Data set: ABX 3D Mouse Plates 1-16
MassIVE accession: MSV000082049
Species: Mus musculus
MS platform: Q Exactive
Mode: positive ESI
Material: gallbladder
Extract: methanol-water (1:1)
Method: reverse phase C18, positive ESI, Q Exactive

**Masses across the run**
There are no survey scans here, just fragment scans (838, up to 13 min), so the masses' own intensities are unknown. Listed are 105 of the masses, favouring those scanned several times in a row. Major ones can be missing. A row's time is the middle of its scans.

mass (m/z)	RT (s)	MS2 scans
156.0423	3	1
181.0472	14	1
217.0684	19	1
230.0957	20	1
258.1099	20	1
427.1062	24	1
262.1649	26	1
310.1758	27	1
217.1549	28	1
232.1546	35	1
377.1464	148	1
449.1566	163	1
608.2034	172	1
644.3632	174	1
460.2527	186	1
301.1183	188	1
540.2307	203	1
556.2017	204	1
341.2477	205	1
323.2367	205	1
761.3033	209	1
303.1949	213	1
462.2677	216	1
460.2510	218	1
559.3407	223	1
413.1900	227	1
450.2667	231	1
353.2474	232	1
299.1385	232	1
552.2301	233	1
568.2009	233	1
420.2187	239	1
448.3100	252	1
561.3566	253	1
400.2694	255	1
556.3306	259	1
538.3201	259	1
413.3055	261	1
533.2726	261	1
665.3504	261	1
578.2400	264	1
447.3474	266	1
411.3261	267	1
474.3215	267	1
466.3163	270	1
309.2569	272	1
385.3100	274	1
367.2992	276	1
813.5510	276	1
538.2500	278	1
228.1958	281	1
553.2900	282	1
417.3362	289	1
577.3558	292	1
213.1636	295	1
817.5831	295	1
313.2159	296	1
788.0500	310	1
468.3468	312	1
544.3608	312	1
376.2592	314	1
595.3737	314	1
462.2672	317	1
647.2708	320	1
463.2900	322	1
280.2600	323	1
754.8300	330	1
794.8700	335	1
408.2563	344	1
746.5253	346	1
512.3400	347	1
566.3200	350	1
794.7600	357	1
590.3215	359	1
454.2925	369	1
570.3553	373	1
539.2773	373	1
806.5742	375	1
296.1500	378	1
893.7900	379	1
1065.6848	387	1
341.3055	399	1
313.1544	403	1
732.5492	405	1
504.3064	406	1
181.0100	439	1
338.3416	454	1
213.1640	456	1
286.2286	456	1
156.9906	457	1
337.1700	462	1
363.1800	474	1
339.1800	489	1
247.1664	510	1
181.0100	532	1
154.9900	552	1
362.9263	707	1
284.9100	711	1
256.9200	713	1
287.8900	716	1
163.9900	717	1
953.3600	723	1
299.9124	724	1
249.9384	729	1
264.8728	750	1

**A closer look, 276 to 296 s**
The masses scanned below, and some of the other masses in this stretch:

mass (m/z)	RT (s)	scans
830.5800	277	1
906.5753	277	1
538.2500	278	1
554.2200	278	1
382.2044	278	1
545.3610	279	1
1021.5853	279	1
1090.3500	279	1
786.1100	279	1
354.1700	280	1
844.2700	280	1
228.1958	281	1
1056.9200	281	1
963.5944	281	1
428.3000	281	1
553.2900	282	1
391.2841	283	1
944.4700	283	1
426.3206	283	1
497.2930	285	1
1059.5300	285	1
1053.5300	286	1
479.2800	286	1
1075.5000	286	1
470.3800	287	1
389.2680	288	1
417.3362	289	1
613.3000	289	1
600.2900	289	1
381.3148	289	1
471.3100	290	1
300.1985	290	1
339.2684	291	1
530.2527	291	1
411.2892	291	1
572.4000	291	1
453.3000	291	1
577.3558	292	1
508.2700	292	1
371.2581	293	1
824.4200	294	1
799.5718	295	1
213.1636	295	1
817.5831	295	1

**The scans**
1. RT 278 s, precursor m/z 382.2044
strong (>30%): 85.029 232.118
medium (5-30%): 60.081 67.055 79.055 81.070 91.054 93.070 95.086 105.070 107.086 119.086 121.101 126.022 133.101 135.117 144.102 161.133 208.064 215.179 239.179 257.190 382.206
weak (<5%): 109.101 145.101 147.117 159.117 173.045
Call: Tentative composition C20H32NO4S+. This scan alone may not settle the call.
Assigned peaks: 382.206 = precursor; 257.190 = C18H25O+ (loss of C2H7NO3S); 239.179 = C18H23+; 215.179 = C16H23+ (loss of C4H9NO4S); 208.064 = C7H14NO4S+ (loss of C13H18); 161.133 = C12H17+; 159.117 = C12H15+; 147.117 = C11H15+; 145.101 = C11H13+; 144.102 = C7H14NO2+; 135.117 = C10H15+; 133.101 = C10H13+; 126.022 = C2H8NO3S+; 121.101 = C9H13+; 119.086 = C9H11+; 109.101 = C8H13+; 107.086 = C8H11+; 105.070 = C8H9+; 95.086 = C7H11+; 93.070 = C7H9+; 91.054 = C7H7+; 85.029 = C4H5O2+; 81.070 = C6H9+; 79.055 = C6H7+; 67.055 = C5H7+; 60.081 = C3H10N+

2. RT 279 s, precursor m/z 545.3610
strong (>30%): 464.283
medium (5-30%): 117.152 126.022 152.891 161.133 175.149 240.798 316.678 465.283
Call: [M+NH4]+ of C28H49NO6S; a weak lead is CCOC1CCC2(C)C(C1)CC(O)C1C2CCC2(C)C(C(C)CCC(=O)NCCS(=O)(=O)O)CCC12 or something close to it. Likely class: Steroids and steroid derivatives.
Ranked candidates for C28H49NO6S [M+NH4]+: CCOC1CCC2(C)C(C1)CC(O)C1C2CCC2(C)C(C(C)CCC(=O)NCCS(=O)(=O)O)CCC12 (38%); CCOC1CC2CC(O)CCC2(C)C2CCC3(C)C(C(C)CCC(=O)NCCS(=O)(=O)O)CCC3C12 (25%); COC1CCC2(C)C(C1)CC(OC)C1C2CCC2(C)C(C(C)CCC(=O)NCCS(=O)(=O)O)CCC12 (8%); other (29%)
Assigned peaks: 464.283 = C26H42NO4S+; 175.149 = C13H19+; 161.133 = C12H17+; 126.022 = C2H8NO3S+

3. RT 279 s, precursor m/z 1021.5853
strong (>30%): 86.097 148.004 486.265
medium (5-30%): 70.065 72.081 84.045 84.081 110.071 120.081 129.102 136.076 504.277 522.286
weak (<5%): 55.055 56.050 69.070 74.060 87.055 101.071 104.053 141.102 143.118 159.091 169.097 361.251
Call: The ion is C52H90N2NaO12S2+. Likely class: Steroids and steroid derivatives.
Assigned peaks: 136.076 = C8H10NO+; 129.102 = C6H13N2O+; 120.081 = C8H10N+; 87.055 = C3H7N2O+; 86.097 = C5H12N+; 84.081 = C5H10N+; 84.045 = C4H6NO+; 72.081 = C4H10N+; 70.065 = C4H8N+; 56.050 = C3H6N+; 55.055 = C4H7+

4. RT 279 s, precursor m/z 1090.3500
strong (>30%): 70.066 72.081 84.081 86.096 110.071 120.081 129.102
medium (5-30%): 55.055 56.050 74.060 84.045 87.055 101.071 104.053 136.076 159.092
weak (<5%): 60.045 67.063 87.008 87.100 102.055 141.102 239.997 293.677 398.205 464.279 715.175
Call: By mass alone: 159.092 C10H11N2+, 136.076 C8H10NO+, 129.102 C6H13N2O+, 120.081 C8H10N+, 110.071 C5H8N3+, 101.071 C4H9N2O+, 87.055 C3H7N2O+, 86.096 C5H12N+, 84.081 C5H10N+, 84.045 C4H6NO+, 74.060 C3H8NO+, 72.081 C4H10N+, 70.066 C4H8N+, 56.050 C3H6N+, 55.055 C4H7+. Commonly read as 159.092 (tryptophan immonium), 136.076 (tyrosine immonium), 120.081 (phenylalanine immonium), though other structures fit. No formula scored well. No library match.

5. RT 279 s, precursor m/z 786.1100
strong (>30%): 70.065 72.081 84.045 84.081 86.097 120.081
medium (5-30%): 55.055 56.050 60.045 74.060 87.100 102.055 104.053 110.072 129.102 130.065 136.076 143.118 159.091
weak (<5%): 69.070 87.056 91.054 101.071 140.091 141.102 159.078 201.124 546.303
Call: By mass alone: 159.091 C10H11N2+, 143.118 C7H15N2O+, 136.076 C8H10NO+, 130.065 C9H8N+, 129.102 C6H13N2O+, 120.081 C8H10N+, 102.055 C4H8NO2+, 86.097 C5H12N+, 84.081 C5H10N+, 84.045 C4H6NO+, 74.060 C3H8NO+, 72.081 C4H10N+, 70.065 C4H8N+, 60.045 C2H6NO+, 56.050 C3H6N+, 55.055 C4H7+. Commonly read as 136.076 (tyrosine immonium), 120.081 (phenylalanine immonium), 86.097 (leucine or isoleucine immonium), though other structures fit. No formula scored well. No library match.

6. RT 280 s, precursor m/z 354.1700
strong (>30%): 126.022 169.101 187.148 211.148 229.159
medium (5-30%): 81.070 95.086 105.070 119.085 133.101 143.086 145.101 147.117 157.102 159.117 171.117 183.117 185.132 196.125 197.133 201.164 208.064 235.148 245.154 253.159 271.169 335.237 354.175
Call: By mass alone: 171.117 C13H15+, 169.101 C13H13+, 159.117 C12H15+, 157.102 C12H13+, 147.117 C11H15+, 145.101 C11H13+, 143.086 C11H11+, 133.101 C10H13+, 119.085 C9H11+, 105.070 C8H9+, 95.086 C7H11+, 81.070 C6H9+. No formula scored well. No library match.

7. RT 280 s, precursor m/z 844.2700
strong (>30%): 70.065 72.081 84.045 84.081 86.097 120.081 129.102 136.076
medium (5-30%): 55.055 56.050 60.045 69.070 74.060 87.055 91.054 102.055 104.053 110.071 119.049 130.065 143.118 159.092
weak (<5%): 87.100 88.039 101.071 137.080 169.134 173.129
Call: By mass alone: 159.092 C10H11N2+, 143.118 C7H15N2O+, 136.076 C8H10NO+, 130.065 C9H8N+, 129.102 C6H13N2O+, 120.081 C8H10N+, 110.071 C5H8N3+, 102.055 C4H8NO2+, 91.054 C7H7+, 87.055 C3H7N2O+, 86.097 C5H12N+, 84.081 C5H10N+, 84.045 C4H6NO+, 74.060 C3H8NO+, 72.081 C4H10N+, 70.065 C4H8N+, 69.070 C5H9+, 60.045 C2H6NO+, 56.050 C3H6N+, 55.055 C4H7+. Commonly read as 136.076 (tyrosine immonium), 120.081 (phenylalanine immonium), 110.071 (histidine immonium), though other structures fit. No formula scored well. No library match.

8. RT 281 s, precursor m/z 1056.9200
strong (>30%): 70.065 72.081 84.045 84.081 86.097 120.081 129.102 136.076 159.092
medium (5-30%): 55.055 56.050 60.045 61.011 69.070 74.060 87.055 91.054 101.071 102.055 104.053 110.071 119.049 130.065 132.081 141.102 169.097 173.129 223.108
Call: By mass alone: 173.129 C8H17N2O2+, 169.097 C8H13N2O2+, 159.092 C10H11N2+, 141.102 C7H13N2O+, 136.076 C8H10NO+, 132.081 C9H10N+, 130.065 C9H8N+, 129.102 C6H13N2O+, 120.081 C8H10N+, 110.071 C5H8N3+, 102.055 C4H8NO2+, 101.071 C4H9N2O+, 91.054 C7H7+, 87.055 C3H7N2O+, 86.097 C5H12N+, 84.081 C5H10N+, 84.045 C4H6NO+, 74.060 C3H8NO+, 72.081 C4H10N+, 70.065 C4H8N+, 69.070 C5H9+, 60.045 C2H6NO+, 56.050 C3H6N+, 55.055 C4H7+. Commonly read as 159.092 (tryptophan immonium), 136.076 (tyrosine immonium), 120.081 (phenylalanine immonium), though other structures fit. No formula scored well. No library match.

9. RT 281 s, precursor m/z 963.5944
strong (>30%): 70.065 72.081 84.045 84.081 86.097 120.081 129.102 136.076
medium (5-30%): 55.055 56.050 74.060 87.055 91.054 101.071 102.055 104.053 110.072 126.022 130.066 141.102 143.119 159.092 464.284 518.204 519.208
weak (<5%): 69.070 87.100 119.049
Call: By mass alone: 159.092 C10H11N2+, 143.119 C7H15N2O+, 141.102 C7H13N2O+, 136.076 C8H10NO+, 130.066 C9H8N+, 129.102 C6H13N2O+, 120.081 C8H10N+, 110.072 C5H8N3+, 102.055 C4H8NO2+, 101.071 C4H9N2O+, 91.054 C7H7+, 87.055 C3H7N2O+, 86.097 C5H12N+, 84.081 C5H10N+, 84.045 C4H6NO+, 74.060 C3H8NO+, 72.081 C4H10N+, 70.065 C4H8N+, 56.050 C3H6N+, 55.055 C4H7+. Commonly read as 136.076 (tyrosine immonium), 120.081 (phenylalanine immonium), 110.072 (histidine immonium), though other structures fit. No formula scored well. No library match.

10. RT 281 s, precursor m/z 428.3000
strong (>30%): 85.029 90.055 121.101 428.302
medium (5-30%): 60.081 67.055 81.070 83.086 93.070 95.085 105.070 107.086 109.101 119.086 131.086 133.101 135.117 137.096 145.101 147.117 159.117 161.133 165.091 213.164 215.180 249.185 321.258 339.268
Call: CAR 16:2;O2, C23H41NO6, [M+H]+; acylcarnitine by its class-specific fragments.
Assigned peaks: 428.302 = precursor; 249.185 = C16H25O2+ (loss of C7H17NO4); 215.180 = C16H23+; 213.164 = C16H21+; 165.091 = C10H13O2+; 161.133 = C12H17+; 159.117 = C12H15+; 147.117 = C11H15+; 145.101 = C11H13+; 137.096 = C9H13O+; 135.117 = C10H15+; 133.101 = C10H13+; 131.086 = C10H11+; 121.101 = C9H13+; 119.086 = C9H11+; 109.101 = C8H13+; 107.086 = C8H11+; 105.070 = C8H9+; 95.085 = C7H11+; 93.070 = C7H9+; 90.055 = C3H8NO2+; 85.029 = C4H5O2+; 83.086 = C6H11+; 81.070 = C6H9+; 67.055 = C5H7+; 60.081 = C3H10N+

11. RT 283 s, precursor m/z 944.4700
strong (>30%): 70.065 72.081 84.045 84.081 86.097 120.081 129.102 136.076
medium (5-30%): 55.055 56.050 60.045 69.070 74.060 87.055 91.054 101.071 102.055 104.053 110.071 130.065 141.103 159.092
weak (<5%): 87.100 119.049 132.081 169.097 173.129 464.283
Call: By mass alone: 159.092 C10H11N2+, 141.103 C7H13N2O+, 136.076 C8H10NO+, 130.065 C9H8N+, 129.102 C6H13N2O+, 120.081 C8H10N+, 110.071 C5H8N3+, 102.055 C4H8NO2+, 101.071 C4H9N2O+, 91.054 C7H7+, 87.055 C3H7N2O+, 86.097 C5H12N+, 84.081 C5H10N+, 84.045 C4H6NO+, 74.060 C3H8NO+, 72.081 C4H10N+, 70.065 C4H8N+, 69.070 C5H9+, 60.045 C2H6NO+, 56.050 C3H6N+, 55.055 C4H7+. Commonly read as 159.092 (tryptophan immonium), 136.076 (tyrosine immonium), 120.081 (phenylalanine immonium), though other structures fit. No formula scored well. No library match.

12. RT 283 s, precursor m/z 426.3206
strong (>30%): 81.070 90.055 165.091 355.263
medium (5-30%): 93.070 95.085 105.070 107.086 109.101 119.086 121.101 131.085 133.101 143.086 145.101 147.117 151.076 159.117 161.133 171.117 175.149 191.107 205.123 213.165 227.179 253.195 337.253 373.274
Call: The ion is C24H44NO5+. Likely class: Steroids and steroid derivatives.
Assigned peaks: 373.274 = C24H37O3+ (loss of 2 H2O + NH3); 355.263 = C24H35O2+; 337.253 = C24H33O+; 227.179 = C17H23+; 213.165 = C16H21+; 205.123 = C13H17O2+; 191.107 = C12H15O2+; 175.149 = C13H19+; 171.117 = C13H15+; 165.091 = C10H13O2+; 161.133 = C12H17+; 159.117 = C12H15+; 151.076 = C9H11O2+; 147.117 = C11H15+; 145.101 = C11H13+; 143.086 = C11H11+; 133.101 = C10H13+; 131.085 = C10H11+; 121.101 = C9H13+; 119.086 = C9H11+; 109.101 = C8H13+; 107.086 = C8H11+; 105.070 = C8H9+; 95.085 = C7H11+; 93.070 = C7H9+; 81.070 = C6H9+

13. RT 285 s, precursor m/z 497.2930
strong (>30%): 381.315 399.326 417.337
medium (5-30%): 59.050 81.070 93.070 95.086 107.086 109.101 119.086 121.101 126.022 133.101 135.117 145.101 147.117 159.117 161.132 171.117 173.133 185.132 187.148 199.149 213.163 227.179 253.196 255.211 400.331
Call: The ion is C27H45O6S+. Likely class: Steroids and steroid derivatives.
Assigned peaks: 417.337 = C27H45O3+ (loss of SO3); 399.326 = C27H43O2+ (loss of H2O4S); 255.211 = C19H27+; 253.196 = C19H25+; 227.179 = C17H23+; 213.163 = C16H21+; 199.149 = C15H19+; 187.148 = C14H19+; 185.132 = C14H17+; 173.133 = C13H17+; 171.117 = C13H15+; 161.132 = C12H17+; 159.117 = C12H15+; 147.117 = C11H15+; 145.101 = C11H13+; 135.117 = C10H15+; 133.101 = C10H13+; 121.101 = C9H13+; 119.086 = C9H11+; 109.101 = C8H13+; 107.086 = C8H11+; 95.086 = C7H11+; 93.070 = C7H9+; 81.070 = C6H9+; 59.050 = C3H7O+

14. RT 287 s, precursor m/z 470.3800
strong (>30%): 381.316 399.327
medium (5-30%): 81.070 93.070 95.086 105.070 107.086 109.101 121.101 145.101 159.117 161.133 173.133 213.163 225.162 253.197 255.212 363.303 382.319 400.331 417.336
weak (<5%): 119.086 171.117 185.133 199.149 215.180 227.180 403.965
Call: By mass alone: 173.133 C13H17+, 161.133 C12H17+, 159.117 C12H15+, 145.101 C11H13+, 121.101 C9H13+, 109.101 C8H13+, 107.086 C8H11+, 105.070 C8H9+, 95.086 C7H11+, 93.070 C7H9+, 81.070 C6H9+. No formula scored well. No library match.

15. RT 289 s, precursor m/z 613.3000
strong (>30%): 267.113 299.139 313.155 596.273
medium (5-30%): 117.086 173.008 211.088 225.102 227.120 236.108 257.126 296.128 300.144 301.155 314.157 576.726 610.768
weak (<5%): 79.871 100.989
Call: Likely formula C35H40N4O6 ([M+H]+, ion C35H41N4O6+). Likely class: Tetrapyrroles and derivatives.
Ranked candidates for C35H40N4O6 [M+H]+: C=CC1=C(C)C(=Cc2[nH]c(CC3N=C(C=C4NC(=O)C(C)=C4C=C)C(C)=C3CCC(=O)OC)c(CCC(=O)OC)c2C)NC1=O (in silico) (13%); other (87%)
Assigned peaks: 313.155 = C18H21N2O3+; 301.155 = C17H21N2O3+; 299.139 = C17H19N2O3+; 296.128 = C18H18NO3+; 267.113 = C16H15N2O2+; 236.108 = C16H14NO+; 225.102 = C14H13N2O+; 173.008 = C6H5O6+

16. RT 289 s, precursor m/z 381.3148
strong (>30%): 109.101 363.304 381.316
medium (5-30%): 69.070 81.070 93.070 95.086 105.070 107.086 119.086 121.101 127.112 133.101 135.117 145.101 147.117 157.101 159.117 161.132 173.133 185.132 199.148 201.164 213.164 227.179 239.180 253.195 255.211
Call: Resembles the [M+H-H2O]+ spectrum of 24-oxocholesterol (LMST01010133) (CC(C)C(=O)CCC(C)C1CCC2C3CC=C4CC(O)CCC4(C)C3CCC12C, m/z 383.3308); the precursor differs by -H2. That gives C27H41O+. The scaffold is a hypothesis.
Assigned peaks: 381.316 = precursor; 363.304 = C27H39+ (loss of H2O); 255.211 = C19H27+ (loss of C8H14O); 253.195 = C19H25+ (loss of C8H16O); 239.180 = C18H23+ (loss of C9H18O); 227.179 = C17H23+ (loss of C10H18O); 213.164 = C16H21+ (loss of C11H20O); 201.164 = C15H21+ (loss of C12H20O); 199.148 = C15H19+ (loss of C12H22O); 185.132 = C14H17+ (loss of C13H24O); 173.133 = C13H17+; 161.132 = C12H17+; 159.117 = C12H15+; 157.101 = C12H13+; 147.117 = C11H15+; 145.101 = C11H13+; 135.117 = C10H15+; 133.101 = C10H13+; 127.112 = C8H15O+; 121.101 = C9H13+; 119.086 = C9H11+; 109.101 = C8H13+; 107.086 = C8H11+; 105.070 = C8H9+; 95.086 = C7H11+; 93.070 = C7H9+; 81.070 = C6H9+; 69.070 = C5H9+

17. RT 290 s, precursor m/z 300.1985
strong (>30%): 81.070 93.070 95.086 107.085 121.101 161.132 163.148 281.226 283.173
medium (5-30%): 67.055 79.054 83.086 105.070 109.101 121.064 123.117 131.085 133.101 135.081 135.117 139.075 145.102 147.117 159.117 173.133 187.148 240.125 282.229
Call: The ion is C16H30NO2S+.
Assigned peaks: 283.173 = C16H27O2S+ (loss of NH3); 187.148 = C14H19+; 173.133 = C13H17+; 163.148 = C12H19+ (loss of C4H11NO2S); 161.132 = C12H17+; 159.117 = C12H15+; 147.117 = C11H15+; 145.102 = C11H13+; 139.075 = C8H11O2+ (loss of C8H19NS); 135.117 = C10H15+ (loss of C6H15NO2S); 135.081 = C9H11O+; 133.101 = C10H13+; 131.085 = C10H11+; 123.117 = C9H15+ (loss of C7H15NO2S); 121.101 = C9H13+ (loss of C7H17NO2S); 121.064 = C8H9O+; 109.101 = C8H13+ (loss of C8H17NO2S); 107.085 = C8H11+ (loss of C8H19NO2S); 105.070 = C8H9+; 95.086 = C7H11+; 93.070 = C7H9+; 83.086 = C6H11+; 81.070 = C6H9+; 79.054 = C6H7+; 67.055 = C5H7+

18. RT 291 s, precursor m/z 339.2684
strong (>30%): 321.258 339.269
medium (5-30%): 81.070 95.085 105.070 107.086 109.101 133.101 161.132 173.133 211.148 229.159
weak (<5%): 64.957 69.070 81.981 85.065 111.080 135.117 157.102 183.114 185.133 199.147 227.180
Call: Tentative composition C24H35O+. Likely class: Steroids and steroid derivatives.
Assigned peaks: 339.269 = precursor; 321.258 = C24H33+ (loss of H2O); 229.159 = C16H21O+ (loss of C8H14); 227.180 = C17H23+ (loss of C7H12O); 211.148 = C16H19+ (loss of C8H16O); 185.133 = C14H17+ (loss of C10H18O); 173.133 = C13H17+ (loss of C11H18O); 161.132 = C12H17+ (loss of C12H18O); 157.102 = C12H13+ (loss of C12H22O); 135.117 = C10H15+; 133.101 = C10H13+; 111.080 = C7H11O+; 109.101 = C8H13+; 107.086 = C8H11+; 105.070 = C8H9+; 95.085 = C7H11+; 85.065 = C5H9O+; 81.070 = C6H9+; 69.070 = C5H9+

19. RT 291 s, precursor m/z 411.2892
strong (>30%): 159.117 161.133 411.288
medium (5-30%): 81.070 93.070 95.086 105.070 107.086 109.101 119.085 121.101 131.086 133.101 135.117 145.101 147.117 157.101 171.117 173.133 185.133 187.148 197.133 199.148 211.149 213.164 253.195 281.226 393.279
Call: The ion is C27H39O3+.
Assigned peaks: 411.288 = precursor; 393.279 = C27H37O2+ (loss of H2O); 281.226 = C21H29+ (loss of C6H10O3); 253.195 = C19H25+ (loss of C8H14O3); 213.164 = C16H21+ (loss of C11H18O3); 211.149 = C16H19+; 199.148 = C15H19+; 197.133 = C15H17+; 187.148 = C14H19+; 185.133 = C14H17+; 173.133 = C13H17+; 171.117 = C13H15+; 161.133 = C12H17+; 159.117 = C12H15+; 157.101 = C12H13+; 147.117 = C11H15+; 145.101 = C11H13+; 135.117 = C10H15+; 133.101 = C10H13+; 131.086 = C10H11+; 121.101 = C9H13+; 119.085 = C9H11+; 109.101 = C8H13+; 107.086 = C8H11+; 105.070 = C8H9+; 95.086 = C7H11+; 93.070 = C7H9+; 81.070 = C6H9+

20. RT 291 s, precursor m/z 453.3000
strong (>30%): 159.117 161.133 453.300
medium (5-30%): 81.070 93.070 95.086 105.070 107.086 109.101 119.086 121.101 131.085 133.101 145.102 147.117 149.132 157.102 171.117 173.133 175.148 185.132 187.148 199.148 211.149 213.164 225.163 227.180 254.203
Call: Tentative composition C29H41O4+. Another ion of the same compound would help confirm this.
Assigned peaks: 453.300 = precursor; 254.203 = C19H26+•; 227.180 = C17H23+; 225.163 = C17H21+; 213.164 = C16H21+; 211.149 = C16H19+; 199.148 = C15H19+; 187.148 = C14H19+; 185.132 = C14H17+; 175.148 = C13H19+; 173.133 = C13H17+; 171.117 = C13H15+; 161.133 = C12H17+; 159.117 = C12H15+; 157.102 = C12H13+; 149.132 = C11H17+; 147.117 = C11H15+; 145.102 = C11H13+; 133.101 = C10H13+; 131.085 = C10H11+; 121.101 = C9H13+; 119.086 = C9H11+; 109.101 = C8H13+; 107.086 = C8H11+; 105.070 = C8H9+; 95.086 = C7H11+; 93.070 = C7H9+; 81.070 = C6H9+

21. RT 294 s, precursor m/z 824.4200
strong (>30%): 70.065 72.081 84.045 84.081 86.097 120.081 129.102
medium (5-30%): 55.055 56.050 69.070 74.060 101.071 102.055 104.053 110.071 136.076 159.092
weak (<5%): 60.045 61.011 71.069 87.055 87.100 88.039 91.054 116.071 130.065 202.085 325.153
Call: By mass alone: 159.092 C10H11N2+, 136.076 C8H10NO+, 129.102 C6H13N2O+, 120.081 C8H10N+, 110.071 C5H8N3+, 102.055 C4H8NO2+, 101.071 C4H9N2O+, 86.097 C5H12N+, 84.081 C5H10N+, 84.045 C4H6NO+, 74.060 C3H8NO+, 72.081 C4H10N+, 70.065 C4H8N+, 69.070 C5H9+, 56.050 C3H6N+, 55.055 C4H7+. Commonly read as 136.076 (tyrosine immonium), 120.081 (phenylalanine immonium), 110.071 (histidine immonium), though other structures fit. No formula scored well. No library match.

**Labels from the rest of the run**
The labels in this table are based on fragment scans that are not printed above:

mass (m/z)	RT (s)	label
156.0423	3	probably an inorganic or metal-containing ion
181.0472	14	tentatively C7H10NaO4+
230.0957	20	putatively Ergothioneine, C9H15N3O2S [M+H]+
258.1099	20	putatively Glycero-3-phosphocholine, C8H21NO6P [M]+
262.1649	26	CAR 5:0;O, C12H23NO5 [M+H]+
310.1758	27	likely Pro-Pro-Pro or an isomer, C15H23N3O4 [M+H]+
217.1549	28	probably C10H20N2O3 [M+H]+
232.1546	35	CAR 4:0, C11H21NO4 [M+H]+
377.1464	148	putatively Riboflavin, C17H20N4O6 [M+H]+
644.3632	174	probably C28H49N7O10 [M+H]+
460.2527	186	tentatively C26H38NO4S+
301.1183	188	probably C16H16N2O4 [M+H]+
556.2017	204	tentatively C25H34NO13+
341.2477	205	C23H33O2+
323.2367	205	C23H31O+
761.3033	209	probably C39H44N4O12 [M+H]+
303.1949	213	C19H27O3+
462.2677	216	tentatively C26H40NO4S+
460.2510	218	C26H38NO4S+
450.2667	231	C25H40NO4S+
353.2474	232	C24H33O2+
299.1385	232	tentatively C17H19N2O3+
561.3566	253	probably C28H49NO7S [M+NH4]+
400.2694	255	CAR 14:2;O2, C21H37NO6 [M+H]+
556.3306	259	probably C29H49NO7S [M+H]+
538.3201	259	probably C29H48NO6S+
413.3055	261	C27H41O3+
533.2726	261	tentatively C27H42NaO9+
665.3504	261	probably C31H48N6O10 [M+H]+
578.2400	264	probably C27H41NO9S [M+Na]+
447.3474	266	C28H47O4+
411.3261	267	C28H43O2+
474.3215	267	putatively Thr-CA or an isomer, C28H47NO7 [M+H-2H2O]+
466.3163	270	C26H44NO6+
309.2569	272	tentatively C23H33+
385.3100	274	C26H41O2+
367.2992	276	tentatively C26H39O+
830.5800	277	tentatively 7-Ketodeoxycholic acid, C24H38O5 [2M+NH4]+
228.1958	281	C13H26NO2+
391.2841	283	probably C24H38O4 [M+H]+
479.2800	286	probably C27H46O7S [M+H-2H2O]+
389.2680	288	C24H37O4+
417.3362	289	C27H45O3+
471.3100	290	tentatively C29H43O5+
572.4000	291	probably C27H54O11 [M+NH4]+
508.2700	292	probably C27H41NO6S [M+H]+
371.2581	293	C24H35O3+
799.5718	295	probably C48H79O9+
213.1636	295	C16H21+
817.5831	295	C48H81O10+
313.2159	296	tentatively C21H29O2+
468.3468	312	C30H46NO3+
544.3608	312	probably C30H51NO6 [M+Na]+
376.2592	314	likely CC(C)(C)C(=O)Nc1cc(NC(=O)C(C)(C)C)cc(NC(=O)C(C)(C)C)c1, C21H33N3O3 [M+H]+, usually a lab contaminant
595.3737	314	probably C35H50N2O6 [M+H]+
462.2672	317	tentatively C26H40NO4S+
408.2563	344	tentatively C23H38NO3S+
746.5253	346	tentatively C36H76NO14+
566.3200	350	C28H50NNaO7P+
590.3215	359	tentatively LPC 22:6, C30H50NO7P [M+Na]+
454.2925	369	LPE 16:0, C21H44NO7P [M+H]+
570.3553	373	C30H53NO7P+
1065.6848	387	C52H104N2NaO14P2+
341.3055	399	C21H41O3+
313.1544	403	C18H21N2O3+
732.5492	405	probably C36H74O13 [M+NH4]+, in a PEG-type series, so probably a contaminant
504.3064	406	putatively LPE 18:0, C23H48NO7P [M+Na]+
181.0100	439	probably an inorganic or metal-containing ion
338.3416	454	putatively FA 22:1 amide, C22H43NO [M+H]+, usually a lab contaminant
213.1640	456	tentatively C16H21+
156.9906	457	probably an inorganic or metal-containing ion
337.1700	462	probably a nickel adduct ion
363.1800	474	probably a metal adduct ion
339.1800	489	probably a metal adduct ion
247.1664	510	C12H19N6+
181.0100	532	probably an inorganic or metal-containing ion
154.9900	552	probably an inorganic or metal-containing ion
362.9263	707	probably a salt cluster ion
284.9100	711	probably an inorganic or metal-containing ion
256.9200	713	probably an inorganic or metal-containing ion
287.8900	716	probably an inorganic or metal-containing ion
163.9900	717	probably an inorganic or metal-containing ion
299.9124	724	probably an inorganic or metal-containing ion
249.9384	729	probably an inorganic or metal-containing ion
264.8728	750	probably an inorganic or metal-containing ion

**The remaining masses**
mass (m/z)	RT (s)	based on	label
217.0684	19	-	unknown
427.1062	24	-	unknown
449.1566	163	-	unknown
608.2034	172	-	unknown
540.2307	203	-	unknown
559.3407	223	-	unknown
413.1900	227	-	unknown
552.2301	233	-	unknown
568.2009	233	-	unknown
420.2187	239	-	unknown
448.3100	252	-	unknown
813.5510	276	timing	probably [2M+H]+ of the molecule that gives 830.5800 (tentatively 7-Ketodeoxycholic acid)
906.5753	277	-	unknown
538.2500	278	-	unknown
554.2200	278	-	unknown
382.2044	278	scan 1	tentatively C20H32NO4S+
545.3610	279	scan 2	tentatively CCOC1CCC2(C)C(C1)CC(O)C1C2CCC2(C)C(C(C)CCC(=O)NCCS(=O)(=O)O)CCC12 or an isomer, C28H49NO6S [M+NH4]+
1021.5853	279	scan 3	C52H90N2NaO12S2+
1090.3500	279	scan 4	unknown
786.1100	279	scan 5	unknown
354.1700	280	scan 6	unknown
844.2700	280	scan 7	unknown
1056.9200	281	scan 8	unknown
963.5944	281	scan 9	unknown
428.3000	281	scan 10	CAR 16:2;O2, C23H41NO6 [M+H]+
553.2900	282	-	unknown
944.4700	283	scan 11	unknown
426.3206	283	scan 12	C24H44NO5+
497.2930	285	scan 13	C27H45O6S+
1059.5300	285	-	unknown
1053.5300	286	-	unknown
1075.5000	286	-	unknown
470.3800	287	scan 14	unknown
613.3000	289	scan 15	probably C35H40N4O6 [M+H]+
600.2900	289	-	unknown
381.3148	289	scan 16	C27H41O+
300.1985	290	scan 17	C16H30NO2S+
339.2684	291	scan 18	tentatively C24H35O+
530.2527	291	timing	probably [M+Na]+ of the molecule that gives 508.2700 (C27H41NO6S)
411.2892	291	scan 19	C27H39O3+
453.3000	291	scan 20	tentatively C29H41O4+
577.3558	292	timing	probably [M+Na]+ of the molecule that gives 572.4000 (C27H54O11)
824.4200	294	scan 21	unknown
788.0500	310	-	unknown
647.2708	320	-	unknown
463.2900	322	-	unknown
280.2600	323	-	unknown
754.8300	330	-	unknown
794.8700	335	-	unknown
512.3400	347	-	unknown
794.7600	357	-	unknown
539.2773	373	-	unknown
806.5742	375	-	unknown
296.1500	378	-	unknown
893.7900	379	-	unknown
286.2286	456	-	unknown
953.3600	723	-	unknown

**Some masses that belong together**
- At 277 s, 2 masses probably come from one molecule, tentatively 7-Ketodeoxycholic acid (C24H38O5): 830.5800 [2M+NH4]+ and 813.5510 [2M+H]+.
- At 291 s, 2 masses probably come from one molecule, C27H54O11: 572.4000 [M+NH4]+ and 577.3558 [M+Na]+.
- At 292 s, 2 masses probably come from one molecule, C27H41NO6S: 508.2700 [M+H]+ and 530.2527 [M+Na]+.